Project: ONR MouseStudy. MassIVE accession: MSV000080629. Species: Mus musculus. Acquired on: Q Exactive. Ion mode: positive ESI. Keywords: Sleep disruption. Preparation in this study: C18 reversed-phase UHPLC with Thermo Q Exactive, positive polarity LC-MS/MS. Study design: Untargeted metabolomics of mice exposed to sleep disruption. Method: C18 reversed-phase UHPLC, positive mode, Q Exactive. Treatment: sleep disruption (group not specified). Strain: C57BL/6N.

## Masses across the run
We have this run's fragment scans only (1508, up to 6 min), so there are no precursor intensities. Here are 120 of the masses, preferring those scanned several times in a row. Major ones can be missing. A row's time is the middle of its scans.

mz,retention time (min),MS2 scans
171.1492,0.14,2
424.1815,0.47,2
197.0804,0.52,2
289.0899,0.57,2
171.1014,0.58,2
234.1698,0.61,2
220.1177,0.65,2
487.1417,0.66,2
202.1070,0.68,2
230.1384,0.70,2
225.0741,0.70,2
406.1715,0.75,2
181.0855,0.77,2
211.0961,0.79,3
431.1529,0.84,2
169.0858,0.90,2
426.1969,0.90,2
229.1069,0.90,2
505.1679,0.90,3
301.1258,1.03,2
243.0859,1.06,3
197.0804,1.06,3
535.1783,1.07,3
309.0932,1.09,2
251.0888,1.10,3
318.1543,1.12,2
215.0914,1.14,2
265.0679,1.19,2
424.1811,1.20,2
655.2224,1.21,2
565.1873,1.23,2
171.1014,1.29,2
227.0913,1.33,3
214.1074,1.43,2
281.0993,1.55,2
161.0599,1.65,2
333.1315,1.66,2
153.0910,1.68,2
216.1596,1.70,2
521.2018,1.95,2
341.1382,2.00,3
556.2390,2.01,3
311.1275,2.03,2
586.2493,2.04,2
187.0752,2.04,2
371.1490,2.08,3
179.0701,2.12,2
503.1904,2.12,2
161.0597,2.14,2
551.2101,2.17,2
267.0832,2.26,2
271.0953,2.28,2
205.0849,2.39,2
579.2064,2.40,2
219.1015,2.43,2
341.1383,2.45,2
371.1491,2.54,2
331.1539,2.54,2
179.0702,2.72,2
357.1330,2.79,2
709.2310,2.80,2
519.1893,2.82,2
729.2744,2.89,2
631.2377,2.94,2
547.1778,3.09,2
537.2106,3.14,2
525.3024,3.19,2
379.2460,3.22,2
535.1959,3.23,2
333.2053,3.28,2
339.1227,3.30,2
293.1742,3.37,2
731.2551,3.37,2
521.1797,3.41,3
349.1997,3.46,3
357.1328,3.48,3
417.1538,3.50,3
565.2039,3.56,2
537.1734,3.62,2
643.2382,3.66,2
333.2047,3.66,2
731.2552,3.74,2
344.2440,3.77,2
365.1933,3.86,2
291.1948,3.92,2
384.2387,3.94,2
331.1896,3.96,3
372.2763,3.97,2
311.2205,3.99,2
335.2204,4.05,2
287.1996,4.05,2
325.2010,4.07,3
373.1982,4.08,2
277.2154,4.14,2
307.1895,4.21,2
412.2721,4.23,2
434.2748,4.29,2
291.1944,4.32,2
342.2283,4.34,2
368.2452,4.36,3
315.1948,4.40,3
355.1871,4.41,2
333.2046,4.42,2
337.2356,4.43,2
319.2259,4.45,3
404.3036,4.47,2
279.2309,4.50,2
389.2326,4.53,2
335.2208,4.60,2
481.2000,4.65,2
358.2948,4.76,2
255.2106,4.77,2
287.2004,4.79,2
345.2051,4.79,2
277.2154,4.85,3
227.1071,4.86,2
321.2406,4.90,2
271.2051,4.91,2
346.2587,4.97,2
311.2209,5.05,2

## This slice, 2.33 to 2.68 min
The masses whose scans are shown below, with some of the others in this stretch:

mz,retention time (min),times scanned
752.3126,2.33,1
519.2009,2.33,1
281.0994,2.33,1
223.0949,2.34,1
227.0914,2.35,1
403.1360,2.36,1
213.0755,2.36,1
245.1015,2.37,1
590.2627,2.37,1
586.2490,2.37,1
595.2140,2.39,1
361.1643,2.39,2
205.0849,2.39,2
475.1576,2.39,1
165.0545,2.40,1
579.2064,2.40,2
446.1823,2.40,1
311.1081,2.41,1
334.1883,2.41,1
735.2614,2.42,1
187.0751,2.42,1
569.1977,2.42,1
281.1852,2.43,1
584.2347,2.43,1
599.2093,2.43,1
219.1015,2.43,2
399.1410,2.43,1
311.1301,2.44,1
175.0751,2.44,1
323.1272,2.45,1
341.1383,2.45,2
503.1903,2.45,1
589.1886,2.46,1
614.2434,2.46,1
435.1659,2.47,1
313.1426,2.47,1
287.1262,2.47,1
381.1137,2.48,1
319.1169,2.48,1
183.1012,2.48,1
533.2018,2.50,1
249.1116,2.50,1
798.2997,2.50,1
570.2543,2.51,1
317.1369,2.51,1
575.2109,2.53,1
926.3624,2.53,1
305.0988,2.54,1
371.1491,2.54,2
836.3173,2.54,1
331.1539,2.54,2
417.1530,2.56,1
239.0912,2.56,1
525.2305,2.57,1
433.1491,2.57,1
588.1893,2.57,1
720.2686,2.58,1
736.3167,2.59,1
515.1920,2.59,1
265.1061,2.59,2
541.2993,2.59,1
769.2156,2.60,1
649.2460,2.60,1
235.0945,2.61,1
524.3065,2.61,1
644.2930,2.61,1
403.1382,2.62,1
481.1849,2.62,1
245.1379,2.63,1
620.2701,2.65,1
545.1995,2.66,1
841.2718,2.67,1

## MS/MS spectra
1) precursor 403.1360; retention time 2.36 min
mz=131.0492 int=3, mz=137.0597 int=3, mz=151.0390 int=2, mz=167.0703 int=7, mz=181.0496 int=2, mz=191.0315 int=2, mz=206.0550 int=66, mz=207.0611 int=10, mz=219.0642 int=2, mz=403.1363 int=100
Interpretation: [M+Na]+ of C19H24O8; a weak lead is COc1cc(C(O)C(CO)Oc2c(OC)cc(CO)cc2OC)ccc1O or something close to it. Estimated probability 0.52.
Candidates for C19H24O8 [M+Na]+, with the chance of each:
  0.39 COc1cc(C(O)C(CO)Oc2c(OC)cc(CO)cc2OC)ccc1O
  0.61 not listed
Assigned peaks:
  403.1363 C19H24NaO8+ (precursor)
  206.0550 C9H11NaO4+•
  167.0703 C9H11O3+
  131.0492 C9H7O+

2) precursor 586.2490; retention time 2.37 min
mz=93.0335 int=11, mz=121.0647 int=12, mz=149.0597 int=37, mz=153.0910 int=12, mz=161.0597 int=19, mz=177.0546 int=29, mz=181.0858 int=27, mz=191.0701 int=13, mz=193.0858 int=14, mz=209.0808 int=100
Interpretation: [M+NH4]+ of C27H36O13; a weak lead is Citrusin B, COc1cc(C(O)C(CO)Oc2c(OC)cc(C=CCO)cc2OC)ccc1OC1OC(CO)C(O)C(O)C1O or something close to it. Estimated probability 0.52.
Candidates for C27H36O13 [M+NH4]+, with the chance of each:
  0.30 Citrusin B, COc1cc(C(O)C(CO)Oc2c(OC)cc(C=CCO)cc2OC)ccc1OC1OC(CO)C(O)C(O)C1O
  0.11 Guaiacylglycerol beta-sinapyl ether 7-O-glucoside, COc1cc(C(OC2OC(CO)C(O)C(O)C2O)C(CO)Oc2c(OC)cc(C=CCO)cc2OC)ccc1O
  0.03 COc1cc(C(O)C(CO)Oc2c(OC)cc(C=CCOC3OC(CO)C(O)C(O)C3O)cc2OC)ccc1O
  0.56 not listed
Assigned peaks:
  209.0808 C11H13O4+
  193.0858 C11H13O3+
  191.0701 C11H11O3+
  181.0858 C10H13O3+
  177.0546 C10H9O3+
  161.0597 C10H9O2+
  153.0910 C9H13O2+
  149.0597 C9H9O2+
  93.0335 C6H5O+

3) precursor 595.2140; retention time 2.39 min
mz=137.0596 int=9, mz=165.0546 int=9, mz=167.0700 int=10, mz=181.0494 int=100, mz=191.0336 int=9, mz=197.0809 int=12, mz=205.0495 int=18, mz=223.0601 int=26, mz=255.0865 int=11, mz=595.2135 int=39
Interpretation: Candidate ion formulas, none certain: C30H36NaO11+, score 0.17. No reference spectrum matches.

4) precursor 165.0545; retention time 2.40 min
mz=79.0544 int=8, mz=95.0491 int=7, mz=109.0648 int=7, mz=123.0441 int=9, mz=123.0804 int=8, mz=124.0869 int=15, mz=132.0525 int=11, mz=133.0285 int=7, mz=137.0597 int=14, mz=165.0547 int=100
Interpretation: Losses from the precursor: CH4O to 133.0285, C2H2O to 123.0441, C3H2O3 to 79.0544. Small ions: 79.0544 C6H7+. Formula: undetermined. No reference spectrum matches.

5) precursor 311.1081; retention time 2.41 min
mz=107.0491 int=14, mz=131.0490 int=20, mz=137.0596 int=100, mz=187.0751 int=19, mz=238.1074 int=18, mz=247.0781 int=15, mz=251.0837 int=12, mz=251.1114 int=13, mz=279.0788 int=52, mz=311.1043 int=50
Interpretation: Probably not a sample metabolite as such: calcium adduct ion, CaC16H19N2O2+. Estimated probability 0.56.

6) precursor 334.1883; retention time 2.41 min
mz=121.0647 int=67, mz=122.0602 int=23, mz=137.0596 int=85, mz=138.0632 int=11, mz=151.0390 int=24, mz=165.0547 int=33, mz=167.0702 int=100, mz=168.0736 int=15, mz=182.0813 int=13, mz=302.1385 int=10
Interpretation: Small ions: 122.0602 C7H8NO+. Formula: undetermined. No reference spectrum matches.

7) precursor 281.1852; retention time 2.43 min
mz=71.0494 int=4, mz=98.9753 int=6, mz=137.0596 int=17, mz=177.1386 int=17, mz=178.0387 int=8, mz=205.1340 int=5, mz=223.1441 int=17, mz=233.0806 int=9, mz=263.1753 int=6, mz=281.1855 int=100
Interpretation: Likely formula C15H24N2O3 ([M+H]+, ion C15H25N2O3+). Estimated probability 0.86.
Candidates for C15H24N2O3 [M+H]+, with the chance of each:
  0.10 Mefexamide, CCN(CC)CCNC(=O)COc1ccc(OC)cc1
  0.90 not listed
Assigned peaks:
  281.1855 C15H25N2O3+ (precursor)
  263.1753 C15H23N2O2+ (loss of H2O)
  223.1441 C12H19N2O2+ (loss of C3H6O)
  205.1340 C12H17N2O+ (loss of C3H8O2)
  177.1386 C11H17N2+
  71.0494 C4H7O+

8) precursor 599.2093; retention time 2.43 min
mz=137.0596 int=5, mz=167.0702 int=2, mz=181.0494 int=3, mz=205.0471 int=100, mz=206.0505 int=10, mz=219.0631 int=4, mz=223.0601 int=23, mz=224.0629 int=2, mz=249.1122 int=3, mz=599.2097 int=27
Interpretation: Likely formula C29H36O12 ([M+Na]+, ion C29H36NaO12+). Estimated probability 0.95.
Assigned peaks:
  599.2097 C29H36NaO12+ (precursor)
  223.0601 C11H11O5+
  219.0631 C10H12NaO4+
  205.0471 C9H10NaO4+

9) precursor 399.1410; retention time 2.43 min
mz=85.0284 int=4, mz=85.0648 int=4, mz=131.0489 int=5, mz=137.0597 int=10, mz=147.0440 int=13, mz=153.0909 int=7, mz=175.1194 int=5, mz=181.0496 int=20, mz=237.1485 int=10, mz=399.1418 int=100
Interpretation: Ion formula probably C20H24NaO7+. This scan alone may not settle the call. Estimated probability 0.77.
Assigned peaks:
  399.1418 C20H24NaO7+ (precursor)
  237.1485 C14H21O3+
  181.0496 C9H9O4+
  153.0909 C9H13O2+
  147.0440 C9H7O2+
  131.0489 C9H7O+
  85.0648 C5H9O+
  85.0284 C4H5O2+

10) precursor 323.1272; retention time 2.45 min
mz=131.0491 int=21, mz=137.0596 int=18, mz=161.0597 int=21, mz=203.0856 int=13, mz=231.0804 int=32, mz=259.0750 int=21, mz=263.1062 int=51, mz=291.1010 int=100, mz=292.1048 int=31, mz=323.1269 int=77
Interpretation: The ion is C20H19O4+. Estimated probability 0.99.
Assigned peaks:
  323.1269 C20H19O4+ (precursor)
  291.1010 C19H15O3+ (loss of CH4O)
  263.1062 C18H15O2+ (loss of C2H4O2)
  259.0750 C18H11O2+
  231.0804 C17H11O+ (loss of C3H8O3)
  203.0856 C16H11+
  161.0597 C10H9O2+
  131.0491 C9H7O+

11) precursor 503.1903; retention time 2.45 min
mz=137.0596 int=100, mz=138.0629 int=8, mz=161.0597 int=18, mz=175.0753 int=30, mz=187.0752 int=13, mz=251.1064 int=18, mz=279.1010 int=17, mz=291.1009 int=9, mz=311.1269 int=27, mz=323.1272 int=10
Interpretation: The ion is C26H31O10+. Estimated probability 1.00.
Assigned peaks:
  323.1272 C20H19O4+
  311.1269 C19H19O4+
  291.1009 C19H15O3+
  279.1010 C18H15O3+
  251.1064 C17H15O2+
  187.0752 C12H11O2+
  175.0753 C11H11O2+
  161.0597 C10H9O2+

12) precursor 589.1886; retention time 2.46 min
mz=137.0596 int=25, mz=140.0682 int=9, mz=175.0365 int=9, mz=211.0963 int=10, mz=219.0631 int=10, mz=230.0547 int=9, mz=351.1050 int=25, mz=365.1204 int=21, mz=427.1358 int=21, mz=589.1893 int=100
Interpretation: Likely formula C27H34O13 ([M+Na]+, ion C27H34NaO13+). Estimated probability 0.99.
Assigned peaks:
  589.1893 C27H34NaO13+ (precursor)
  427.1358 C21H24NaO8+
  365.1204 C16H22NaO8+
  351.1050 C15H20NaO8+
  230.0547 C11H11NaO4+•
  219.0631 C10H12NaO4+
  211.0963 C11H15O4+
  175.0365 C8H8NaO3+

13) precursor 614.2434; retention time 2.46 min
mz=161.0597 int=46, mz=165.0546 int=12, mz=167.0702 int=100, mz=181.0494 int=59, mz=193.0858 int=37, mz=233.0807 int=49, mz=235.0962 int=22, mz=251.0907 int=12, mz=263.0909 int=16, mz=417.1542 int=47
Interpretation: [M+NH4]+ of C28H36O14; a weak lead is COc1cc(C(=O)C2COC(c3cc(OC)c(OC4OC(CO)C(O)C(O)C4O)c(OC)c3)C2CO)cc(OC)c1O or something close to it. Estimated probability 0.51. Likely class: Lignan glycosides.
Assigned peaks:
  417.1542 C22H25O8+
  263.0909 C14H15O5+
  251.0907 C13H15O5+
  235.0962 C13H15O4+
  233.0807 C13H13O4+
  193.0858 C11H13O3+
  181.0494 C9H9O4+
  167.0702 C9H11O3+
  165.0546 C9H9O3+
  161.0597 C10H9O2+

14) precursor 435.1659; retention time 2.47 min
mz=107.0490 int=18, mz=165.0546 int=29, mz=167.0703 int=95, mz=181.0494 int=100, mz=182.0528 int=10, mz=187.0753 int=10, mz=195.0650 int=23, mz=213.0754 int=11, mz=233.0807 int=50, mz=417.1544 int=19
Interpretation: Likely formula C22H26O9 ([M+H]+, ion C22H27O9+). Estimated probability 0.97.
Candidates for C22H26O9 [M+H]+, with the chance of each:
  0.45 Ciwujiatone, COc1cc(C(=O)C2COC(c3cc(OC)c(O)c(OC)c3)C2CO)cc(OC)c1O
  0.03 COc1cc(C2OCC3C2COC3(O)c2cc(OC)c(O)c(OC)c2)cc(OC)c1O (in silico)
  0.52 not listed
Assigned peaks:
  417.1544 C22H25O8+ (loss of H2O)
  233.0807 C13H13O4+
  213.0754 C10H13O5+
  195.0650 C10H11O4+
  187.0753 C12H11O2+
  181.0494 C9H9O4+
  167.0703 C9H11O3+
  165.0546 C9H9O3+
  107.0490 C7H7O+

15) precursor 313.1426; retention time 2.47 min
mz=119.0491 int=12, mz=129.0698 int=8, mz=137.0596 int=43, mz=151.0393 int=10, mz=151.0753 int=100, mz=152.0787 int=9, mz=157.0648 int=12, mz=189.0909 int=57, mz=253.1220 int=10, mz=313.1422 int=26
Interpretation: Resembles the [M+H-H2O]+ spectrum of 1-(4-hydroxy-3-methoxyphenyl)-6-methoxy-2,3-dimethyl-3,4-dihydro-1H-naphthalene-2,7-diol (COc1cc(C2c3cc(O)c(OC)cc3CC(C)C2(C)O)ccc1O, m/z 327.1591); the precursor differs by -CH2. (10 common, 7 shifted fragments) Ion formula C19H21O4+. The formula is firmer than the structure.
Assigned peaks:
  313.1422 C19H21O4+ (precursor)
  189.0909 C12H13O2+
  157.0648 C11H9O+
  151.0753 C9H11O2+
  129.0698 C10H9+
  119.0491 C8H7O+

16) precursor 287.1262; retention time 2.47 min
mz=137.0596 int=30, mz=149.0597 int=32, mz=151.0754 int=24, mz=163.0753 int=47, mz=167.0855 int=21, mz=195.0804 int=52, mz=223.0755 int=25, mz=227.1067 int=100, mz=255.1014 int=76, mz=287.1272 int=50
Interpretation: The ion is C17H19O4+. Estimated probability 1.00.
Assigned peaks:
  287.1272 C17H19O4+ (precursor)
  255.1014 C16H15O3+ (loss of CH4O)
  227.1067 C15H15O2+ (loss of C2H4O2)
  223.0755 C15H11O2+
  195.0804 C14H11O+ (loss of C3H8O3)
  167.0855 C13H11+
  163.0753 C10H11O2+
  151.0754 C9H11O2+
  149.0597 C9H9O2+

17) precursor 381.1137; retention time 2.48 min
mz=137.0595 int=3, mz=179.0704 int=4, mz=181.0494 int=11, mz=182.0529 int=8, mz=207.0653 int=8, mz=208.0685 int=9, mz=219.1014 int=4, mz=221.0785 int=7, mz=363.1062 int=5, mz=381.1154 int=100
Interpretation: Likely formula C16H22O9 ([M+Na]+, ion C16H22NaO9+). Estimated probability 0.82.
Assigned peaks:
  381.1154 C16H22NaO9+ (precursor)
  363.1062 C16H20NaO8+ (loss of H2O)
  221.0785 C10H14NaO4+
  219.1014 C13H15O3+
  207.0653 C11H11O4+
  181.0494 C9H9O4+
  179.0704 C10H11O3+

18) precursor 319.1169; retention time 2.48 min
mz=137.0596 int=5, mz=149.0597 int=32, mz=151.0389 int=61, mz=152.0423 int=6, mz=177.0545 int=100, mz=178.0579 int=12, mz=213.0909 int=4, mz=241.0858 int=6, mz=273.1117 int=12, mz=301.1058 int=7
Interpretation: Likely formula C17H18O6 ([M+H]+, ion C17H19O6+). Estimated probability 0.99.
Candidates for C17H18O6 [M+H]+, with the chance of each:
  0.41 COc1cc(C(=O)C(CO)c2ccc(O)c(OC)c2)ccc1O
  0.18 Erone, COc1cc(C(=O)C(CO)Oc2ccccc2OC)ccc1O
  0.07 COc1ccc(C(=O)C(O)Cc2ccc(O)c(OC)c2)c(O)c1
  0.04 COc1ccc(O)c(C(=O)C(CO)c2ccc(OC)c(O)c2)c1
  0.30 not listed
Assigned peaks:
  301.1058 C17H17O5+ (loss of H2O)
  273.1117 C16H17O4+ (loss of CH2O2)
  241.0858 C15H13O3+ (loss of C2H6O3)
  213.0909 C14H13O2+
  177.0545 C10H9O3+
  151.0389 C8H7O3+
  149.0597 C9H9O2+

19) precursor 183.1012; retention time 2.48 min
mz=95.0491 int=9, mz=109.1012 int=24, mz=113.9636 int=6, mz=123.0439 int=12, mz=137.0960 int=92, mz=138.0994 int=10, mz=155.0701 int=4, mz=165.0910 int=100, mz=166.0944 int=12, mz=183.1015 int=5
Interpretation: The ion is C10H15O3+. Possibly formed in the source. Estimated probability 1.00.
Assigned peaks:
  183.1015 C10H15O3+ (precursor)
  165.0910 C10H13O2+ (loss of H2O)
  137.0960 C9H13O+ (loss of CH2O2)
  123.0439 C7H7O2+ (loss of C3H8O)
  109.1012 C8H13+ (loss of C2H2O3)
  95.0491 C6H7O+ (loss of C4H8O2)

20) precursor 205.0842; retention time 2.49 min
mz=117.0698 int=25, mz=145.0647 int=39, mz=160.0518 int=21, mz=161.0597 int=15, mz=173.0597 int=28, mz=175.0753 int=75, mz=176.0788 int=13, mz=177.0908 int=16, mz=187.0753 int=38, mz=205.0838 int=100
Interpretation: Small ions: 117.0698 C9H9+. Formula: undetermined. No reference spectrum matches. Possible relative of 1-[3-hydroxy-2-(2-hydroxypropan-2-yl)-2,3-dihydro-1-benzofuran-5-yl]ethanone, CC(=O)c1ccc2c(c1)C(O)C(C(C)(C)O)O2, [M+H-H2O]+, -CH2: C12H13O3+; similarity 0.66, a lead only.

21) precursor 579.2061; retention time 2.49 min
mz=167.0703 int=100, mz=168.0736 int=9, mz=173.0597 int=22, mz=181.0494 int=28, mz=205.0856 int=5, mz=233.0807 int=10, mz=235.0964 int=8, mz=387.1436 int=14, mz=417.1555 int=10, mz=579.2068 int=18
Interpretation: Appears at about the same time as scan 13, and together they fit one molecule, C28H36O14, as [M+NH4]+ there and [M+H-H2O]+ here. That would make the ion C28H35O13+.
Candidates for C28H36O14 [M+H-H2O]+, with the chance of each:
  0.15 COc1cc(C2OCC3(OC4OC(CO)C(O)C(O)C4O)C(c4cc(OC)c(O)c(OC)c4)OCC23)cc(OC)c1O
  0.85 not listed
Assigned peaks:
  579.2068 C28H35O13+ (precursor)
  417.1555 C22H25O8+
  387.1436 C21H23O7+
  235.0964 C13H15O4+
  233.0807 C13H13O4+
  205.0856 C12H13O3+
  181.0494 C9H9O4+
  173.0597 C11H9O2+
  167.0703 C9H11O3+

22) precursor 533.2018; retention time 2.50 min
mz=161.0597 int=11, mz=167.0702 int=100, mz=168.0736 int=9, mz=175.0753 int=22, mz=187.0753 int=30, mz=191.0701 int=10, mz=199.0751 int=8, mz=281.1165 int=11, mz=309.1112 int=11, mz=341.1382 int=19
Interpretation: [M+H-H2O]+ of C27H34O12; a weak lead is COc1cc(C2Oc3c(OC)cc(C=CCO)cc3C2COC2OC(CO)C(O)C(O)C2O)cc(OC)c1O or something close to it. Estimated probability 0.51.
Assigned peaks:
  341.1382 C20H21O5+
  309.1112 C19H17O4+
  281.1165 C18H17O3+
  199.0751 C13H11O2+
  191.0701 C11H11O3+
  187.0753 C12H11O2+
  175.0753 C11H11O2+
  167.0702 C9H11O3+
  161.0597 C10H9O2+

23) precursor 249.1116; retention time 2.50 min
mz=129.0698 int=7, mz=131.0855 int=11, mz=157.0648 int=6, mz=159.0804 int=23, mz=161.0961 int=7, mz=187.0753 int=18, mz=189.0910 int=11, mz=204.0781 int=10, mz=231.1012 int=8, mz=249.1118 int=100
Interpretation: The ion is C14H17O4+. Estimated probability 1.00.
Assigned peaks:
  249.1118 C14H17O4+ (precursor)
  231.1012 C14H15O3+ (loss of H2O)
  204.0781 C12H12O3+•
  189.0910 C12H13O2+ (loss of C2H4O2)
  187.0753 C12H11O2+ (loss of C2H6O2)
  161.0961 C11H13O+ (loss of C3H4O3)
  159.0804 C11H11O+ (loss of C3H6O3)
  157.0648 C11H9O+ (loss of C3H8O3)
  131.0855 C10H11+
  129.0698 C10H9+

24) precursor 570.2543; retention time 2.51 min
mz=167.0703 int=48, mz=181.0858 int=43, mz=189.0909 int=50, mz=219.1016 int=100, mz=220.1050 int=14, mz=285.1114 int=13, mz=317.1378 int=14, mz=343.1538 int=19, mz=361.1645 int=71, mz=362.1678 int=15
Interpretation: Likely formula C27H36O12 ([M+NH4]+, ion C27H40NO12+). Estimated probability 0.93.
Assigned peaks:
  361.1645 C20H25O6+
  343.1538 C20H23O5+
  317.1378 C18H21O5+
  285.1114 C17H17O4+
  219.1016 C13H15O3+
  189.0909 C12H13O2+
  181.0858 C10H13O3+
  167.0703 C9H11O3+

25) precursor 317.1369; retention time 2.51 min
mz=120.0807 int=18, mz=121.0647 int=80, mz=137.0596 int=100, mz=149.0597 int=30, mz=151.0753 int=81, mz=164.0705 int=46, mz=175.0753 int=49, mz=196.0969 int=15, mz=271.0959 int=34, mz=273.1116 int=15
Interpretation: Losses from the precursor: C2H6O to 271.0959. Small ions: 120.0807 C8H10N+. Possible markers: 120.0807 (phenylalanine immonium). Candidate ion formulas, none certain: C12H22N4O4P+, score 0.37. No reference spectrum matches. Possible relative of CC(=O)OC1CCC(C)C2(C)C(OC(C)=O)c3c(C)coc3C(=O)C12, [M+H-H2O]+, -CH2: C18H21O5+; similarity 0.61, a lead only.

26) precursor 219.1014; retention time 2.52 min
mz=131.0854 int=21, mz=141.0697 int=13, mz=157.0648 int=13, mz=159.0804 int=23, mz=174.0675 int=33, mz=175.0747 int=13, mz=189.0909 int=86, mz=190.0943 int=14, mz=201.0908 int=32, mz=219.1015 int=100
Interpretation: The ion is C13H15O3+. Estimated probability 1.00.
Assigned peaks:
  219.1015 C13H15O3+ (precursor)
  201.0908 C13H13O2+ (loss of H2O)
  189.0909 C12H13O2+ (loss of CH2O)
  175.0747 C11H11O2+ (loss of C2H4O)
  174.0675 C11H10O2+•
  159.0804 C11H11O+ (loss of C2H4O2)
  157.0648 C11H9O+ (loss of C2H6O2)
  141.0697 C11H9+ (loss of C2H6O3)
  131.0854 C10H11+ (loss of C3H4O3)

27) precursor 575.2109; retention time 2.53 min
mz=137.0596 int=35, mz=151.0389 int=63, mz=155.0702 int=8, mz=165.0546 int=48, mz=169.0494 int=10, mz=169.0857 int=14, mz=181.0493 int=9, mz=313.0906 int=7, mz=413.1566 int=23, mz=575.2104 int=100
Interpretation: Appears at about the same time as scan 24, and together they fit one molecule, C27H36O12, as [M+NH4]+ there and [M+Na]+ here. That would make the ion C27H36NaO12+.
Assigned peaks:
  575.2104 C27H36NaO12+ (precursor)
  413.1566 C21H26NaO7+
  181.0493 C9H9O4+
  169.0857 C9H13O3+
  169.0494 C8H9O4+
  165.0546 C9H9O3+
  155.0702 C8H11O3+
  151.0389 C8H7O3+

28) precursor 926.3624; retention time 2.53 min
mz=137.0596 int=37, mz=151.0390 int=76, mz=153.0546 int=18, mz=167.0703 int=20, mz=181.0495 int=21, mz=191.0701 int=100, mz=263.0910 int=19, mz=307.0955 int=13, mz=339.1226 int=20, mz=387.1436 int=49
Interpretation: Likely formula C43H56O21 ([M+NH4]+, ion C43H60NO21+). Estimated probability 0.96.
Assigned peaks:
  387.1436 C21H23O7+
  339.1226 C20H19O5+
  307.0955 C19H15O4+
  263.0910 C14H15O5+
  191.0701 C11H11O3+
  181.0495 C9H9O4+
  167.0703 C9H11O3+
  153.0546 C8H9O3+
  151.0390 C8H7O3+

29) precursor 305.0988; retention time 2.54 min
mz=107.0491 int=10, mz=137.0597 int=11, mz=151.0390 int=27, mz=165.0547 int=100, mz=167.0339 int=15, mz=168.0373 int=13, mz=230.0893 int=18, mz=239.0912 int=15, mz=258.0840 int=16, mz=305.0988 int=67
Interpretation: Formula: undetermined. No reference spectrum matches.

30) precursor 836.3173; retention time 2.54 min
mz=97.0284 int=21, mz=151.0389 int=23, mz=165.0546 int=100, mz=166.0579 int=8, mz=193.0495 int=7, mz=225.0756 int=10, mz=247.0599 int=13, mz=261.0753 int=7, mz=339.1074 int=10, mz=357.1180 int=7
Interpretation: Likely formula C36H50O21 ([M+NH4]+, ion C36H54NO21+). Estimated probability 0.92.
Assigned peaks:
  357.1180 C16H21O9+
  339.1074 C16H19O8+
  261.0753 C14H13O5+
  247.0599 C13H11O5+
  225.0756 C11H13O5+
  193.0495 C10H9O4+
  165.0546 C9H9O3+
  151.0389 C8H7O3+
  97.0284 C5H5O2+

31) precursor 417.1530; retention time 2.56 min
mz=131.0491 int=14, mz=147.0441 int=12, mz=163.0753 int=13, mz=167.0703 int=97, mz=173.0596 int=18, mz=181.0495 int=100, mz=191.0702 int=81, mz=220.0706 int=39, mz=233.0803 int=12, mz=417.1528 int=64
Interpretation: The ion is C22H25O8+. Estimated probability 1.00.
Assigned peaks:
  417.1528 C22H25O8+ (precursor)
  233.0803 C13H13O4+
  191.0702 C11H11O3+
  181.0495 C9H9O4+
  173.0596 C11H9O2+
  167.0703 C9H11O3+
  163.0753 C10H11O2+
  147.0441 C9H7O2+
  131.0491 C9H7O+

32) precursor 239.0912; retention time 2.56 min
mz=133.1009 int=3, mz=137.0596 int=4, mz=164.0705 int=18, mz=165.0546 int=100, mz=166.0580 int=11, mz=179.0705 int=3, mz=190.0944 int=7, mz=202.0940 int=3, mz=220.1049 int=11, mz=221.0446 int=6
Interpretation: Likely formula C12H14O5 ([M+H]+, ion C12H15O5+). Estimated probability 0.82.
Assigned peaks:
  165.0546 C9H9O3+ (loss of C3H6O2)

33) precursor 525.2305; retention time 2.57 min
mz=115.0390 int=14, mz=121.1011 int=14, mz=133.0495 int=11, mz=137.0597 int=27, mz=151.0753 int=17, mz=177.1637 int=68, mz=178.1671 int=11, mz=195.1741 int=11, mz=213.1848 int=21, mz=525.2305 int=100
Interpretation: Ion formula probably C24H38NaO11+. Another ion of the same compound would help confirm this. Estimated probability 0.66.
Assigned peaks:
  525.2305 C24H38NaO11+ (precursor)
  213.1848 C13H25O2+
  195.1741 C13H23O+
  177.1637 C13H21+
  151.0753 C9H11O2+
  133.0495 C5H9O4+
  121.1011 C9H13+
  115.0390 C5H7O3+

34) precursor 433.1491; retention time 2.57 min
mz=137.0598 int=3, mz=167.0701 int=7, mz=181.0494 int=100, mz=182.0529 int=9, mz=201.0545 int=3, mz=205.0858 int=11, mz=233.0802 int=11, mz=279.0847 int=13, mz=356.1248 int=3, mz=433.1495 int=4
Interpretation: Likely formula C22H24O9 ([M+H]+, ion C22H25O9+). Estimated probability 0.85.
Candidates for C22H24O9 [M+H]+, with the chance of each:
  0.09 COc1cc(CC2C(=O)OCC2C(=O)c2cc(OC)c(O)c(OC)c2)cc(OC)c1O (in silico)
  0.05 COc1cc(C2OC(=O)C3C(c4cc(OC)c(O)c(OC)c4)OCC23)cc(OC)c1O (in silico)
  0.03 C=C(C(=O)c1cc(OC)c(O)c(OC)c1)C(CO)C(=O)c1cc(OC)c(O)c(OC)c1
  0.83 not listed
Assigned peaks:
  433.1495 C22H25O9+ (precursor)
  279.0847 C14H15O6+
  233.0802 C13H13O4+
  205.0858 C12H13O3+
  181.0494 C9H9O4+
  167.0701 C9H11O3+

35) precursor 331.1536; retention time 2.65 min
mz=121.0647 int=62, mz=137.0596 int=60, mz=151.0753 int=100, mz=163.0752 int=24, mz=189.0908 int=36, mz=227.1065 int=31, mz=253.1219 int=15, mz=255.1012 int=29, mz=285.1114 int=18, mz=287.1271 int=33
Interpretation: The ion is C19H23O5+. Estimated probability 1.00.
Assigned peaks:
  287.1271 C17H19O4+ (loss of C2H4O)
  285.1114 C17H17O4+ (loss of C2H6O)
  255.1012 C16H15O3+ (loss of C3H8O2)
  253.1219 C17H17O2+ (loss of C2H6O3)
  227.1065 C15H15O2+
  189.0908 C12H13O2+
  163.0752 C10H11O2+
  151.0753 C9H11O2+

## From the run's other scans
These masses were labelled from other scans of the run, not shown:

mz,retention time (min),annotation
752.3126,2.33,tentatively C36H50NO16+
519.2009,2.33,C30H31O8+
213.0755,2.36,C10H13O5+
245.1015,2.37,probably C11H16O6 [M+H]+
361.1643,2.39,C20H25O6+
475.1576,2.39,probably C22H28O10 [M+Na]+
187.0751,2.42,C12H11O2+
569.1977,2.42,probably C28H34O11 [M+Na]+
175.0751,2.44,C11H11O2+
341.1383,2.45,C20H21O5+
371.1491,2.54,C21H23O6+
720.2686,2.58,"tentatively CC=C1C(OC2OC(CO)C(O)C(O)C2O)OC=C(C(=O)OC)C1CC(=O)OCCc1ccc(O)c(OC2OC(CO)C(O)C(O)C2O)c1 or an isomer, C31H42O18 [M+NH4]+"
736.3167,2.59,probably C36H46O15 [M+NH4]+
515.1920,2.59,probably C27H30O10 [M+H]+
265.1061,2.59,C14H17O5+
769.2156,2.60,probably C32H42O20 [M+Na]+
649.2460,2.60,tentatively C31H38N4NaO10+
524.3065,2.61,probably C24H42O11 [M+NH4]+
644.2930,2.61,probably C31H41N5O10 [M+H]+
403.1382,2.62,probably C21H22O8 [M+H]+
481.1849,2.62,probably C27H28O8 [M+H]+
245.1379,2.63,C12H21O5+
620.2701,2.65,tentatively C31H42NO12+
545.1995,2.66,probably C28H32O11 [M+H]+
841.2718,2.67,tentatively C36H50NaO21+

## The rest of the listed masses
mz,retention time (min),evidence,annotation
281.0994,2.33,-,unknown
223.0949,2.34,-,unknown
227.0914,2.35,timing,probably [M+H-H2O]+ of the molecule that gives 245.1015 (C11H16O6)
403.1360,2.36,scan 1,"tentatively COc1cc(C(O)C(CO)Oc2c(OC)cc(CO)cc2OC)ccc1O or an isomer, C19H24O8 [M+Na]+"
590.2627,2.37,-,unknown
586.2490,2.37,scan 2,"tentatively Citrusin B or an isomer, C27H36O13 [M+NH4]+"
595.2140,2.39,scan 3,unknown
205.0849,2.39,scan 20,unknown
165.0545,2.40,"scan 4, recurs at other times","unknown (perhaps background, or a peak's tail)"
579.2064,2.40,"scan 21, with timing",probably [M+H-H2O]+ of the molecule that gives 614.2434 (C28H36O14)
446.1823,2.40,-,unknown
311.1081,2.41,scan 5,probably a calcium adduct ion
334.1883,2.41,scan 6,unknown
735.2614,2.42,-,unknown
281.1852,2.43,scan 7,probably C15H24N2O3 [M+H]+
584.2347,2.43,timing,probably [M+NH4]+ of the molecule that gives 589.1886 (C27H34O13)
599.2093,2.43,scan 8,probably C29H36O12 [M+Na]+
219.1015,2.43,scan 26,C13H15O3+
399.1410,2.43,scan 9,tentatively C20H24NaO7+
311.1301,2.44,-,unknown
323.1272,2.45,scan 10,C20H19O4+
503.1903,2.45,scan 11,C26H31O10+
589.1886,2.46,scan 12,probably C27H34O13 [M+Na]+
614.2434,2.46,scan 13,"tentatively COc1cc(C(=O)C2COC(c3cc(OC)c(OC4OC(CO)C(O)C(O)C4O)c(OC)c3)C2CO)cc(OC)c1O or an isomer, C28H36O14 [M+NH4]+"
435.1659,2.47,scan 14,probably C22H26O9 [M+H]+
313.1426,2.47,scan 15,C19H21O4+
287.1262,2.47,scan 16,C17H19O4+
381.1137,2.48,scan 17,probably C16H22O9 [M+Na]+
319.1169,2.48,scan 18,probably C17H18O6 [M+H]+
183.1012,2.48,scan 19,C10H15O3+
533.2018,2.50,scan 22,"tentatively COc1cc(C2Oc3c(OC)cc(C=CCO)cc3C2COC2OC(CO)C(O)C(O)C2O)cc(OC)c1O or an isomer, C27H34O12 [M+H-H2O]+"
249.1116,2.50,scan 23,C14H17O4+
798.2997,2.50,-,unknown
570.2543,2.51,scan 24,probably C27H36O12 [M+NH4]+
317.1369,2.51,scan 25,unknown
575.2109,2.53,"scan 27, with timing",probably [M+Na]+ of the molecule that gives 570.2543 (C27H36O12)
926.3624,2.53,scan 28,probably C43H56O21 [M+NH4]+
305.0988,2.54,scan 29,unknown
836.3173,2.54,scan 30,probably C36H50O21 [M+NH4]+
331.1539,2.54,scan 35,C19H23O5+
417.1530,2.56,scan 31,C22H25O8+
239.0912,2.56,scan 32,probably C12H14O5 [M+H]+
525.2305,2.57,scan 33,tentatively C24H38NaO11+
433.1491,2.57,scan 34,probably C22H24O9 [M+H]+
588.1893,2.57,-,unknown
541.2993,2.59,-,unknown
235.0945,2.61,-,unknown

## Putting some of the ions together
- At 2.37 min, 2 masses probably come from one molecule, C11H16O6: 245.1015 [M+H]+ and 227.0914 [M+H-H2O]+.
- At 2.46 min, 2 masses probably come from one molecule, C27H34O13: 589.1886 [M+Na]+ and 584.2347 [M+NH4]+.
- At 2.46 min, 2 masses probably come from one molecule, tentatively COc1cc(C(=O)C2COC(c3cc(OC)c(OC4OC(CO)C(O)C(O)C4O)c(OC)c3)C2CO)cc(OC)c1O or an isomer (C28H36O14): 614.2434 [M+NH4]+ and 579.2064 [M+H-H2O]+.
- At 2.51 min, 2 masses probably come from one molecule, C27H36O12: 570.2543 [M+NH4]+ and 575.2109 [M+Na]+.